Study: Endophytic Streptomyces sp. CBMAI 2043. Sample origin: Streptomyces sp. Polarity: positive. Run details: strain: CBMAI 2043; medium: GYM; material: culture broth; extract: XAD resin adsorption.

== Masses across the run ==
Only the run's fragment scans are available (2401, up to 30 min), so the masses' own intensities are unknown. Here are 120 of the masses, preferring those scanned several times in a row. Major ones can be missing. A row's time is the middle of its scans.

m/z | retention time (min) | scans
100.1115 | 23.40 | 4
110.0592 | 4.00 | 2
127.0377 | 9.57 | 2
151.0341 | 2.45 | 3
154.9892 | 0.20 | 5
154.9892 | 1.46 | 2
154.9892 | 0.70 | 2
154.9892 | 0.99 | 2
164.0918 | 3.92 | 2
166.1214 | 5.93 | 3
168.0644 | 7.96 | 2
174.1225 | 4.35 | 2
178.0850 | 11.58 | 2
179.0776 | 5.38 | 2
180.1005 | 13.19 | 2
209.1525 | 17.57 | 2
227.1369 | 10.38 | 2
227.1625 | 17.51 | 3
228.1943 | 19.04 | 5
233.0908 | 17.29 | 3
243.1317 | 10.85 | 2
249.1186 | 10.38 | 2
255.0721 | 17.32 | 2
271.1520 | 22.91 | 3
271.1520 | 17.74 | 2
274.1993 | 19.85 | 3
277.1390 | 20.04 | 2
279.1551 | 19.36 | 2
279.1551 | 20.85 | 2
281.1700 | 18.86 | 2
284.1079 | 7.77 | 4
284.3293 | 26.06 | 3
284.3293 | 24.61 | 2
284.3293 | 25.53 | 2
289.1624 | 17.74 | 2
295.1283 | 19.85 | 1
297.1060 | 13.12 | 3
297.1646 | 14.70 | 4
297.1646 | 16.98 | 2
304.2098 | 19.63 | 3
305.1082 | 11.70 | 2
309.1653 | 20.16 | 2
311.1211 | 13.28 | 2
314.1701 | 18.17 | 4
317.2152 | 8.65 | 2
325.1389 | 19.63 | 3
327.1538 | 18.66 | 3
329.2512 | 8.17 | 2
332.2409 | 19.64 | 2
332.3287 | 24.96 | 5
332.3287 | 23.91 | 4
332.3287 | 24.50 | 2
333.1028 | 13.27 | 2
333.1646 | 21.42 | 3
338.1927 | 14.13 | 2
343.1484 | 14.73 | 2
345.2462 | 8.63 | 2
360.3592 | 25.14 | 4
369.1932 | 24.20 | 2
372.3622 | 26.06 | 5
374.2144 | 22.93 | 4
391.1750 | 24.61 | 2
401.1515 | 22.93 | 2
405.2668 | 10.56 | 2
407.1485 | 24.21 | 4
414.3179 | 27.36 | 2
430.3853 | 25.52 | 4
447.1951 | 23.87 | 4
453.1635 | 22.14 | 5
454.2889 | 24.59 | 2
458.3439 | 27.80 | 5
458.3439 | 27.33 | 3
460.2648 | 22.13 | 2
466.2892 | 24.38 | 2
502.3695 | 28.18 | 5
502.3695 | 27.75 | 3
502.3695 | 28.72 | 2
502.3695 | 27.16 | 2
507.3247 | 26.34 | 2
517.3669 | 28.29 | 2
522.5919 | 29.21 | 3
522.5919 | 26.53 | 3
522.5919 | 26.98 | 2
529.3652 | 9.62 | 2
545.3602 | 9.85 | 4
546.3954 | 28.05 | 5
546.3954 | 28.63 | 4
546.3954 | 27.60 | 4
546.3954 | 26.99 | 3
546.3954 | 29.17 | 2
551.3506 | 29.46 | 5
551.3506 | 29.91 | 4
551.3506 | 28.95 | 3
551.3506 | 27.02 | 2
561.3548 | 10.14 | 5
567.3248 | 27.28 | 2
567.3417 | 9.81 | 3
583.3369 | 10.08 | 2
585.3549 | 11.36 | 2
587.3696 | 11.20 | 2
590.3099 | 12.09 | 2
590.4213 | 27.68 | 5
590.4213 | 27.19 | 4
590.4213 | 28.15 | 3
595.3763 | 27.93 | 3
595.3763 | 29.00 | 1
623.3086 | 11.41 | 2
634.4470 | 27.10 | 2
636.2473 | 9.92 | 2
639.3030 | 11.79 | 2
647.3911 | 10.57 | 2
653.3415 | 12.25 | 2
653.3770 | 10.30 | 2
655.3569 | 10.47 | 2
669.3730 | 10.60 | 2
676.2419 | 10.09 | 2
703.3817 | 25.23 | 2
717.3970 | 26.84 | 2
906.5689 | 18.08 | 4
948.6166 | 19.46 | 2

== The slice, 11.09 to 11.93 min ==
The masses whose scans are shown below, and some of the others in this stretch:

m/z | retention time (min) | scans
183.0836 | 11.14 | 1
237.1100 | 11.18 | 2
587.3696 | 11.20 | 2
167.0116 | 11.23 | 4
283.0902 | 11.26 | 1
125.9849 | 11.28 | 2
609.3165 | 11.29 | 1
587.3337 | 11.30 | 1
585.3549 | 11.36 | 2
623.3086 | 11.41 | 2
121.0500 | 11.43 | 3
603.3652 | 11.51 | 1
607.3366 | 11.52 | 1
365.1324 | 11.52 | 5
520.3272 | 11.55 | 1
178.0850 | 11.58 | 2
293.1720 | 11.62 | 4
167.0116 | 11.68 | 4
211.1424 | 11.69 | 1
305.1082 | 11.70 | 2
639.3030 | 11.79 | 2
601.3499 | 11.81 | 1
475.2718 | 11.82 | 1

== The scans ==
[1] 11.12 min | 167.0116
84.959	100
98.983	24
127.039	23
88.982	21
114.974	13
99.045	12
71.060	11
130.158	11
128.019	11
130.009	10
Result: Small ions: 71.060 C3H7N2+. No confident formula. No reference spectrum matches.

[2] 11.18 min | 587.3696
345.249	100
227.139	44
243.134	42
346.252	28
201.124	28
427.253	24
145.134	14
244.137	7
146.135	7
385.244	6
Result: [M+H]+ of C27H50N6O8; probably CC(=O)NCCCCCNC(=O)CCC(=O)NCCCCCN(O)C(=O)CCC(=O)NCCCCCN(O)C(C)=O or a near isomer.
Peak assignments:
  385.244 C18H33N4O5+
  345.249 C16H33N4O4+
  227.139 C11H19N2O3+
  201.124 C9H17N2O3+
  145.134 C7H17N2O+
Possible structures for C27H50N6O8 [M+H]+ (probability):
  CC(=O)NCCCCCNC(=O)CCC(=O)NCCCCCN(O)C(=O)CCC(=O)NCCCCCN(O)C(C)=O: 0.14
  CC(=O)NCCCCCNC(=O)CCC(=O)N(O)CCCCCNC(=O)CCC(=O)N(O)CCCCCNC(C)=O: 0.07
  not listed: 0.79

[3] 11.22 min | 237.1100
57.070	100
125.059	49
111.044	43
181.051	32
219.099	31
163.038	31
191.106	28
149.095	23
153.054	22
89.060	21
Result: Composition C13H17O4+; not identified further.
Peak assignments:
  191.106 C12H15O2+ (CH2O2 lost)
  163.038 C9H7O3+ (C4H10O lost)
  153.054 C8H9O3+ (C5H8O lost)
  125.059 C7H9O2+ (C6H8O2 lost)
  111.044 C6H7O2+ (C7H10O2 lost)
  89.060 C4H9O2+ (C9H8O2 lost)
  57.070 C4H9+ (C9H8O4 lost)
Possible structures for C13H16O4 [M+H]+ (probability):
  COc1cc2c(cc1OC)C(=O)CC(C)(C)O2: 0.14
  not listed: 0.86

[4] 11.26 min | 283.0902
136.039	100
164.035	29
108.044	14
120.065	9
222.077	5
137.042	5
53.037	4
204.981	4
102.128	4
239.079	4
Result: C12H15N2O6+; most likely C12H14N2O6 as [M+H]+. No structure assigned.
Peak assignments:
  222.077 C11H12NO4+ (CH3NO2 lost)
  164.035 C8H6NO3+ (C4H9NO3 lost)
  136.039 C7H6NO2+ (C5H9NO4 lost)
  120.065 C4H10NO3+ (C8H5NO3 lost)
  108.044 C6H6NO+ (C6H9NO5 lost)

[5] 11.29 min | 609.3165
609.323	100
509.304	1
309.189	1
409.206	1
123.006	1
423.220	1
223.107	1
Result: [M+Na]+ of C26H46N6O9: desmethylenylnocardamine, O=C1CCC(=O)N(O)CCCCCNC(=O)CCC(=O)N(O)CCCCNC(=O)CCC(=O)N(O)CCCCCN1.
Possible structures for C26H46N6O9 [M+Na]+ (probability):
  desmethylenylnocardamine, O=C1CCC(=O)N(O)CCCCCNC(=O)CCC(=O)N(O)CCCCNC(=O)CCC(=O)N(O)CCCCCN1: 0.96
  not listed: 0.04

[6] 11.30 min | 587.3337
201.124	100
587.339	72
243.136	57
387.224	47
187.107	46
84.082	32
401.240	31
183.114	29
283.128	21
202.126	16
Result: Elutes with scan 5, and together they fit one molecule, C26H46N6O9, as [M+Na]+ there and [M+H]+ here. Likely desmethylenylnocardamine, O=C1CCC(=O)N(O)CCCCCNC(=O)CCC(=O)N(O)CCCCNC(=O)CCC(=O)N(O)CCCCCN1 (C26H46N6O9, [M+H]+).
Peak assignments:
  587.339 precursor
  401.240 C18H33N4O6+ (C8H14N2O3 lost)
  387.224 C17H31N4O6+
  243.136 C12H15N6+
  201.124 C9H17N2O3+
  187.107 C8H15N2O3+
  183.114 C9H15N2O2+
  84.082 C5H10N+
Possible structures for C26H46N6O9 [M+H]+ (probability):
  desmethylenylnocardamine, O=C1CCC(=O)N(O)CCCCCNC(=O)CCC(=O)N(O)CCCCNC(=O)CCC(=O)N(O)CCCCCN1: 0.78
  not listed: 0.22

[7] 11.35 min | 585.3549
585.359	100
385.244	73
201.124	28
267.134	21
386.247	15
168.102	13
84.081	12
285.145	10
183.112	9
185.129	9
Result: [M+H]+ of dehydroxynocardamine (C27H48N6O8); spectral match. C1CCNC(=O)CCC(=O)N(O)CCCCCNC(=O)CCC(=O)NCCCCCNC(=O)CCC(=O)N(O)CC1.
Peak assignments:
  585.359 precursor
  385.244 C18H33N4O5+
  267.134 C13H19N2O4+
  201.124 C9H17N2O3+
  185.129 C9H17N2O2+
  183.112 C9H15N2O2+
  168.102 C9H14NO2+
  84.081 C5H10N+

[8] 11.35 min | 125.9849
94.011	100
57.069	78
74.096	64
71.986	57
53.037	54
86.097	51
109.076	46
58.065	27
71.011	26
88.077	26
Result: No confident formula. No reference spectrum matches.

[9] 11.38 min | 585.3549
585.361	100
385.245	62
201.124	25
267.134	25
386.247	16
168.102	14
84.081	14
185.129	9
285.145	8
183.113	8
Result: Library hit: dehydroxynocardamine; C27H48N6O8; [M+H]+; O=C1CCC(=O)NCCCCCN(O)C(=O)CCC(=O)NCCCCCN(O)C(=O)CCC(=O)NCCCCCN1.
Peak assignments:
  585.361 precursor
  385.245 C18H33N4O5+
  267.134 C13H19N2O4+
  201.124 C9H17N2O3+
  185.129 C9H17N2O2+
  183.113 C9H15N2O2+
  168.102 C9H14NO2+
  84.081 C5H10N+

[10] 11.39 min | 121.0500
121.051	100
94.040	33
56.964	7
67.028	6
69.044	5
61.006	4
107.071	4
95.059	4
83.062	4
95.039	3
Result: Likely Purine, c1ncc2nc[nH]c2n1 (C5H4N4, [M+H]+). A better scan would help confirm this.
Peak assignments:
  121.051 precursor
  94.040 C4H4N3+ (HCN lost)
  67.028 C3H3N2+ (C2H2N2 lost)
Possible structures for C5H4N4 [M+H]+ (probability):
  Purine, c1ncc2nc[nH]c2n1: 0.80
  not listed: 0.20

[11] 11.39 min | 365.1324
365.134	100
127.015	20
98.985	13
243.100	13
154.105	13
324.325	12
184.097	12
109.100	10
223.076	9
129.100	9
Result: Tentative composition C20H22NaO5+.

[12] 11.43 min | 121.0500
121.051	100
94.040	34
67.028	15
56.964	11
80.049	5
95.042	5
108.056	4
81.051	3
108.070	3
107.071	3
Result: Composition C5H5N4+; not identified further. A better scan would help confirm this.

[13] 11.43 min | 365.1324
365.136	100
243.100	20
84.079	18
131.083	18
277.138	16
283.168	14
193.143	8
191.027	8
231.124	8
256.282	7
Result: No confident formula. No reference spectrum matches.

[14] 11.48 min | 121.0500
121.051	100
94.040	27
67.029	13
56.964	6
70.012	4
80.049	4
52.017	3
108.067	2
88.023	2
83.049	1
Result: [M+H]+ of C5H4N4; best candidate, uncertain: Purine, c1ncc2nc[nH]c2n1.
Peak assignments:
  121.051 precursor
  94.040 C4H4N3+ (HCN lost)
  67.029 C3H3N2+ (C2H2N2 lost)
Possible structures for C5H4N4 [M+H]+ (probability):
  Purine, c1ncc2nc[nH]c2n1: 0.69
  2,4,7,8-tetrazabicyclo[4.2.1]nona-1(8),2,4,6(9)-tetraene, C1=NC=Nc2cc1[nH]n2: 0.03
  not listed: 0.28

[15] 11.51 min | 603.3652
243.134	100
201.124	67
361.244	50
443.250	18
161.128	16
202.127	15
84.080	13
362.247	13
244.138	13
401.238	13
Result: [M+H]+ of C27H50N6O9; probably CC(=O)NCCCCCN(O)C(=O)CCC(=O)NCCCCCN(O)C(=O)CCC(=O)NCCCCCN(O)C(C)=O or a near isomer.
Peak assignments:
  443.250 C20H35N4O7+ (C7H16N2O2 lost)
  401.238 C18H33N4O6+
  361.244 C16H33N4O5+
  201.124 C9H17N2O3+
  161.128 C7H17N2O2+
  84.080 C5H10N+
Possible structures for C27H50N6O9 [M+H]+ (probability):
  CC(=O)NCCCCCN(O)C(=O)CCC(=O)NCCCCCN(O)C(=O)CCC(=O)NCCCCCN(O)C(C)=O: 0.18
  not listed: 0.82

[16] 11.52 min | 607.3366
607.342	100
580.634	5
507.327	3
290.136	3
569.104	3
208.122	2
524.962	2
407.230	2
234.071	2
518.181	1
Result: Composition C27H48N6NaO8+; not identified further. Another ion of the same compound would help confirm this.

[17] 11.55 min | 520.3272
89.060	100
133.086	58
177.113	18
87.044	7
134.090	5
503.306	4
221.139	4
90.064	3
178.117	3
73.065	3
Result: [M+NH4]+ of C22H46O12: undecaethylene glycol, OCCOCCOCCOCCOCCOCCOCCOCCOCCOCCOCCO.
Peak assignments:
  503.306 C22H47O12+ (NH3 lost)
  221.139 C10H21O5+
  177.113 C8H17O4+
  133.086 C6H13O3+
  89.060 C4H9O2+
  87.044 C4H7O2+
Possible structures for C22H46O12 [M+NH4]+ (probability):
  undecaethylene glycol, OCCOCCOCCOCCOCCOCCOCCOCCOCCOCCOCCO: 0.96
  not listed: 0.04

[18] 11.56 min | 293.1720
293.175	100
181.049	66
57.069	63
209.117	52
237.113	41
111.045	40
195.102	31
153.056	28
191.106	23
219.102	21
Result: Tentative composition C17H25O4+. A better scan would help confirm this.
Peak assignments:
  293.175 precursor
  237.113 C13H17O4+ (C4H8 lost)
  219.102 C13H15O3+ (C4H10O lost)
  209.117 C12H17O3+ (C5H8O lost)
  195.102 C11H15O3+ (C6H10O lost)
  191.106 C12H15O2+ (C5H10O2 lost)
  181.049 C9H9O4+ (C8H16 lost)
  111.045 C6H7O2+ (C11H18O2 lost)
  57.069 C4H9+

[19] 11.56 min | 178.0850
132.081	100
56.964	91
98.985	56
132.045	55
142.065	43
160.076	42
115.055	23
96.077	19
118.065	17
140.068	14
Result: C10H12NO2+; most likely C10H11NO2 as [M+H]+. No structure assigned.
Peak assignments:
  160.076 C10H10NO+ (H2O lost)
  142.065 C10H8N+ (2 H2O lost)
  132.081 C9H10N+ (CH2O2 lost)
  132.045 C8H6NO+ (C2H6O lost)
  118.065 C8H8N+ (C2H4O2 lost)
  115.055 C9H7+ (CH5NO2 lost)

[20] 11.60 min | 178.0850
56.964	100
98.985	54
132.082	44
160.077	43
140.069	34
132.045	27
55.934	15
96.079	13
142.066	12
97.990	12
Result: C10H12NO2+; most likely C10H11NO2 as [M+H]+. No structure assigned. Some main peaks are unassigned, so the spectrum may be mixed.

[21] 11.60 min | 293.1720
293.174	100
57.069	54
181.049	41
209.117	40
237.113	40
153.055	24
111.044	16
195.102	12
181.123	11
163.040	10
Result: Tentative composition C17H25O4+. A better scan would help confirm this.
Peak assignments:
  293.174 precursor
  237.113 C13H17O4+ (C4H8 lost)
  209.117 C12H17O3+ (C5H8O lost)
  195.102 C11H15O3+ (C6H10O lost)
  181.123 C11H17O2+ (C6H8O2 lost)
  181.049 C9H9O4+ (C8H16 lost)
  153.055 C8H9O3+ (C9H16O lost)
  111.044 C6H7O2+ (C11H18O2 lost)
  57.069 C4H9+

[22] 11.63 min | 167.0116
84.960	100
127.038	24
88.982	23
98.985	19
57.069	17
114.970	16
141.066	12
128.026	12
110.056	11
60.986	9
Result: No confident formula. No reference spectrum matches.

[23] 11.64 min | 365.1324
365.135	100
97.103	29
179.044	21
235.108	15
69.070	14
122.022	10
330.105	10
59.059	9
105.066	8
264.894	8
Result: Small ions: 69.070 C5H9+. No confident formula. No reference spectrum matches.

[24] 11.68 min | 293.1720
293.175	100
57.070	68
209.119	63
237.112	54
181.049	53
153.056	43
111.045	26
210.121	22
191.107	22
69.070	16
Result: Tentative composition C17H25O4+. A better scan would help confirm this.
Peak assignments:
  293.175 precursor
  237.112 C13H17O4+ (C4H8 lost)
  191.107 C12H15O2+ (C5H10O2 lost)
  181.049 C9H9O4+ (C8H16 lost)
  153.056 C8H9O3+ (C9H16O lost)
  111.045 C6H7O2+ (C11H18O2 lost)
  69.070 C5H9+
  57.070 C4H9+

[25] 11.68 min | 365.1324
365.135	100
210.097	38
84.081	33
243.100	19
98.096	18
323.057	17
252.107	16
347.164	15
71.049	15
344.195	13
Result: Small ions: 98.096 C6H12N+, 84.081 C5H10N+. Possible markers: 84.081 (lysine or pipecolate immonium). No confident formula. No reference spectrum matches.

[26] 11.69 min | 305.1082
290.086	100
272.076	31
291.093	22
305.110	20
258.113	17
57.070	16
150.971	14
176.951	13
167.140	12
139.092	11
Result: Small ions: 57.070 C4H9+. No confident formula. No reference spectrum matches.

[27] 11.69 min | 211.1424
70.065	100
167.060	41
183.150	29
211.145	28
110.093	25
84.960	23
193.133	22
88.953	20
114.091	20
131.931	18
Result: [M+H]+ of C11H18N2O2; a weak lead is Cyclo(proline-leucine), CC(C)CC1NC(=O)C2CCCN2C1=O or something close to it.

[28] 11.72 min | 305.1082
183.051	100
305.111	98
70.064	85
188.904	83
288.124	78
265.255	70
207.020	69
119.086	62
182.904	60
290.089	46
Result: No confident formula. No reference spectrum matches.

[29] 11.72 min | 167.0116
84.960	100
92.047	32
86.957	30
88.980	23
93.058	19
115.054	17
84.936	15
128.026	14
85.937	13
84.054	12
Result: No confident formula. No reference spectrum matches.

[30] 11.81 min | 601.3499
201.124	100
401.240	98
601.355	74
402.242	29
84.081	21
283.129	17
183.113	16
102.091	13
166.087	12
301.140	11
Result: Level 2: deferrioxamine E | C27H48N6O9 | [M+H]+ | O=C1CCC(=O)N(O)CCCCCNC(=O)CCC(=O)N(O)CCCCCNC(=O)CCC(=O)N(O)CCCCCN1.
Peak assignments:
  601.355 precursor
  401.240 C18H33N4O6+
  283.129 C13H19N2O5+
  201.124 C9H17N2O3+
  183.113 C9H15N2O2+
  166.087 C9H12NO2+
  102.091 C5H12NO+
  84.081 C5H10N+

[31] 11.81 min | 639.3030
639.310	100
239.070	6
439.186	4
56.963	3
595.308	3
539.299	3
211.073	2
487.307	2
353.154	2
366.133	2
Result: No confident formula. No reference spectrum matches.

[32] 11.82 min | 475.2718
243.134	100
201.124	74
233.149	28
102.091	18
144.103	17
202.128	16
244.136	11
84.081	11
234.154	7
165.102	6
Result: [M+H]+ of C21H38N4O8; a weak lead is COC(=O)CCC(=O)NCCCCCN(O)C(=O)CCC(=O)NCCCCCN(O)C(C)=O or something close to it. Likely class: Fatty Acyls.
Peak assignments:
  243.134 C11H19N2O4+
  233.149 C10H21N2O4+
  201.124 C9H17N2O3+
  165.102 C9H13N2O+
  144.103 C7H14NO2+
  102.091 C5H12NO+
  84.081 C5H10N+
Possible structures for C21H38N4O8 [M+H]+ (probability):
  COC(=O)CCC(=O)NCCCCCN(O)C(=O)CCC(=O)NCCCCCN(O)C(C)=O: 0.35
  not listed: 0.65

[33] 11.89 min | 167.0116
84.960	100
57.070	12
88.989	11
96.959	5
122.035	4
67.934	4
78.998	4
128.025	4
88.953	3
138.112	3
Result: Reads as inorganic or metal-containing ion. A better scan would help confirm this.

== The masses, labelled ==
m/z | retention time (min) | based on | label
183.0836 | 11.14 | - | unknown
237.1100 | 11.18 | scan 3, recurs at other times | C13H17O4+ (perhaps background, or a peak's tail)
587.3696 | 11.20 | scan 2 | likely CC(=O)NCCCCCNC(=O)CCC(=O)NCCCCCN(O)C(=O)CCC(=O)NCCCCCN(O)C(C)=O or an isomer, C27H50N6O8 [M+H]+
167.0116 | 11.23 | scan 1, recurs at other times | unknown (perhaps background, or a peak's tail)
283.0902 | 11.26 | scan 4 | probably C12H14N2O6 [M+H]+
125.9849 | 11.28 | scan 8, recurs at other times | unknown (perhaps background, or a peak's tail)
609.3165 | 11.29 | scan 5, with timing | probably [M+Na]+ of the molecule that gives 587.3337 (likely desmethylenylnocardamine)
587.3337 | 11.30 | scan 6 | likely desmethylenylnocardamine, C26H46N6O9 [M+H]+
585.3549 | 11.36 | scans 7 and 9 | putatively dehydroxynocardamine, C27H48N6O8 [M+H]+
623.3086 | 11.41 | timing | probably [M+K]+ of the molecule that gives 585.3549 (putatively dehydroxynocardamine)
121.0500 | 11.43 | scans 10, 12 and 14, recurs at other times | likely Purine, C5H4N4 [M+H]+ (perhaps background, or a peak's tail)
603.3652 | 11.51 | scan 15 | likely CC(=O)NCCCCCN(O)C(=O)CCC(=O)NCCCCCN(O)C(=O)CCC(=O)NCCCCCN(O)C(C)=O or an isomer, C27H50N6O9 [M+H]+
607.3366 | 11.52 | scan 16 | probably C27H48N6NaO8+
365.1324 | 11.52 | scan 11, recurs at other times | tentatively C20H22NaO5+ (perhaps background, or a peak's tail)
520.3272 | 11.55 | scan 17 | undecaethylene glycol, C22H46O12 [M+NH4]+, usually a lab contaminant
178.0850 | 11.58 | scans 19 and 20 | probably C10H11NO2 [M+H]+
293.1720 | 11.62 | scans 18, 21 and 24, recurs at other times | tentatively C17H25O4+ (perhaps background, or a peak's tail)
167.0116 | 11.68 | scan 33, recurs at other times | probably an inorganic or metal-containing ion (perhaps background, or a peak's tail)
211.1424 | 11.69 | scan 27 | tentatively Cyclo(proline-leucine) or an isomer, C11H18N2O2 [M+H]+
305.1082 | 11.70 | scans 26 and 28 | unknown
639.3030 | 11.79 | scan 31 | unknown
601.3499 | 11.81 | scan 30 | putatively deferrioxamine E, C27H48N6O9 [M+H]+
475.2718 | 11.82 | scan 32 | tentatively COC(=O)CCC(=O)NCCCCCN(O)C(=O)CCC(=O)NCCCCCN(O)C(C)=O or an isomer, C21H38N4O8 [M+H]+

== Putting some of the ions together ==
- At 11.30 min, 2 masses probably come from one molecule, likely desmethylenylnocardamine (C26H46N6O9): 587.3337 [M+H]+ and 609.3165 [M+Na]+.
- At 11.36 min, 2 masses probably come from one molecule, putatively dehydroxynocardamine (C27H48N6O8): 585.3549 [M+H]+ and 623.3086 [M+K]+.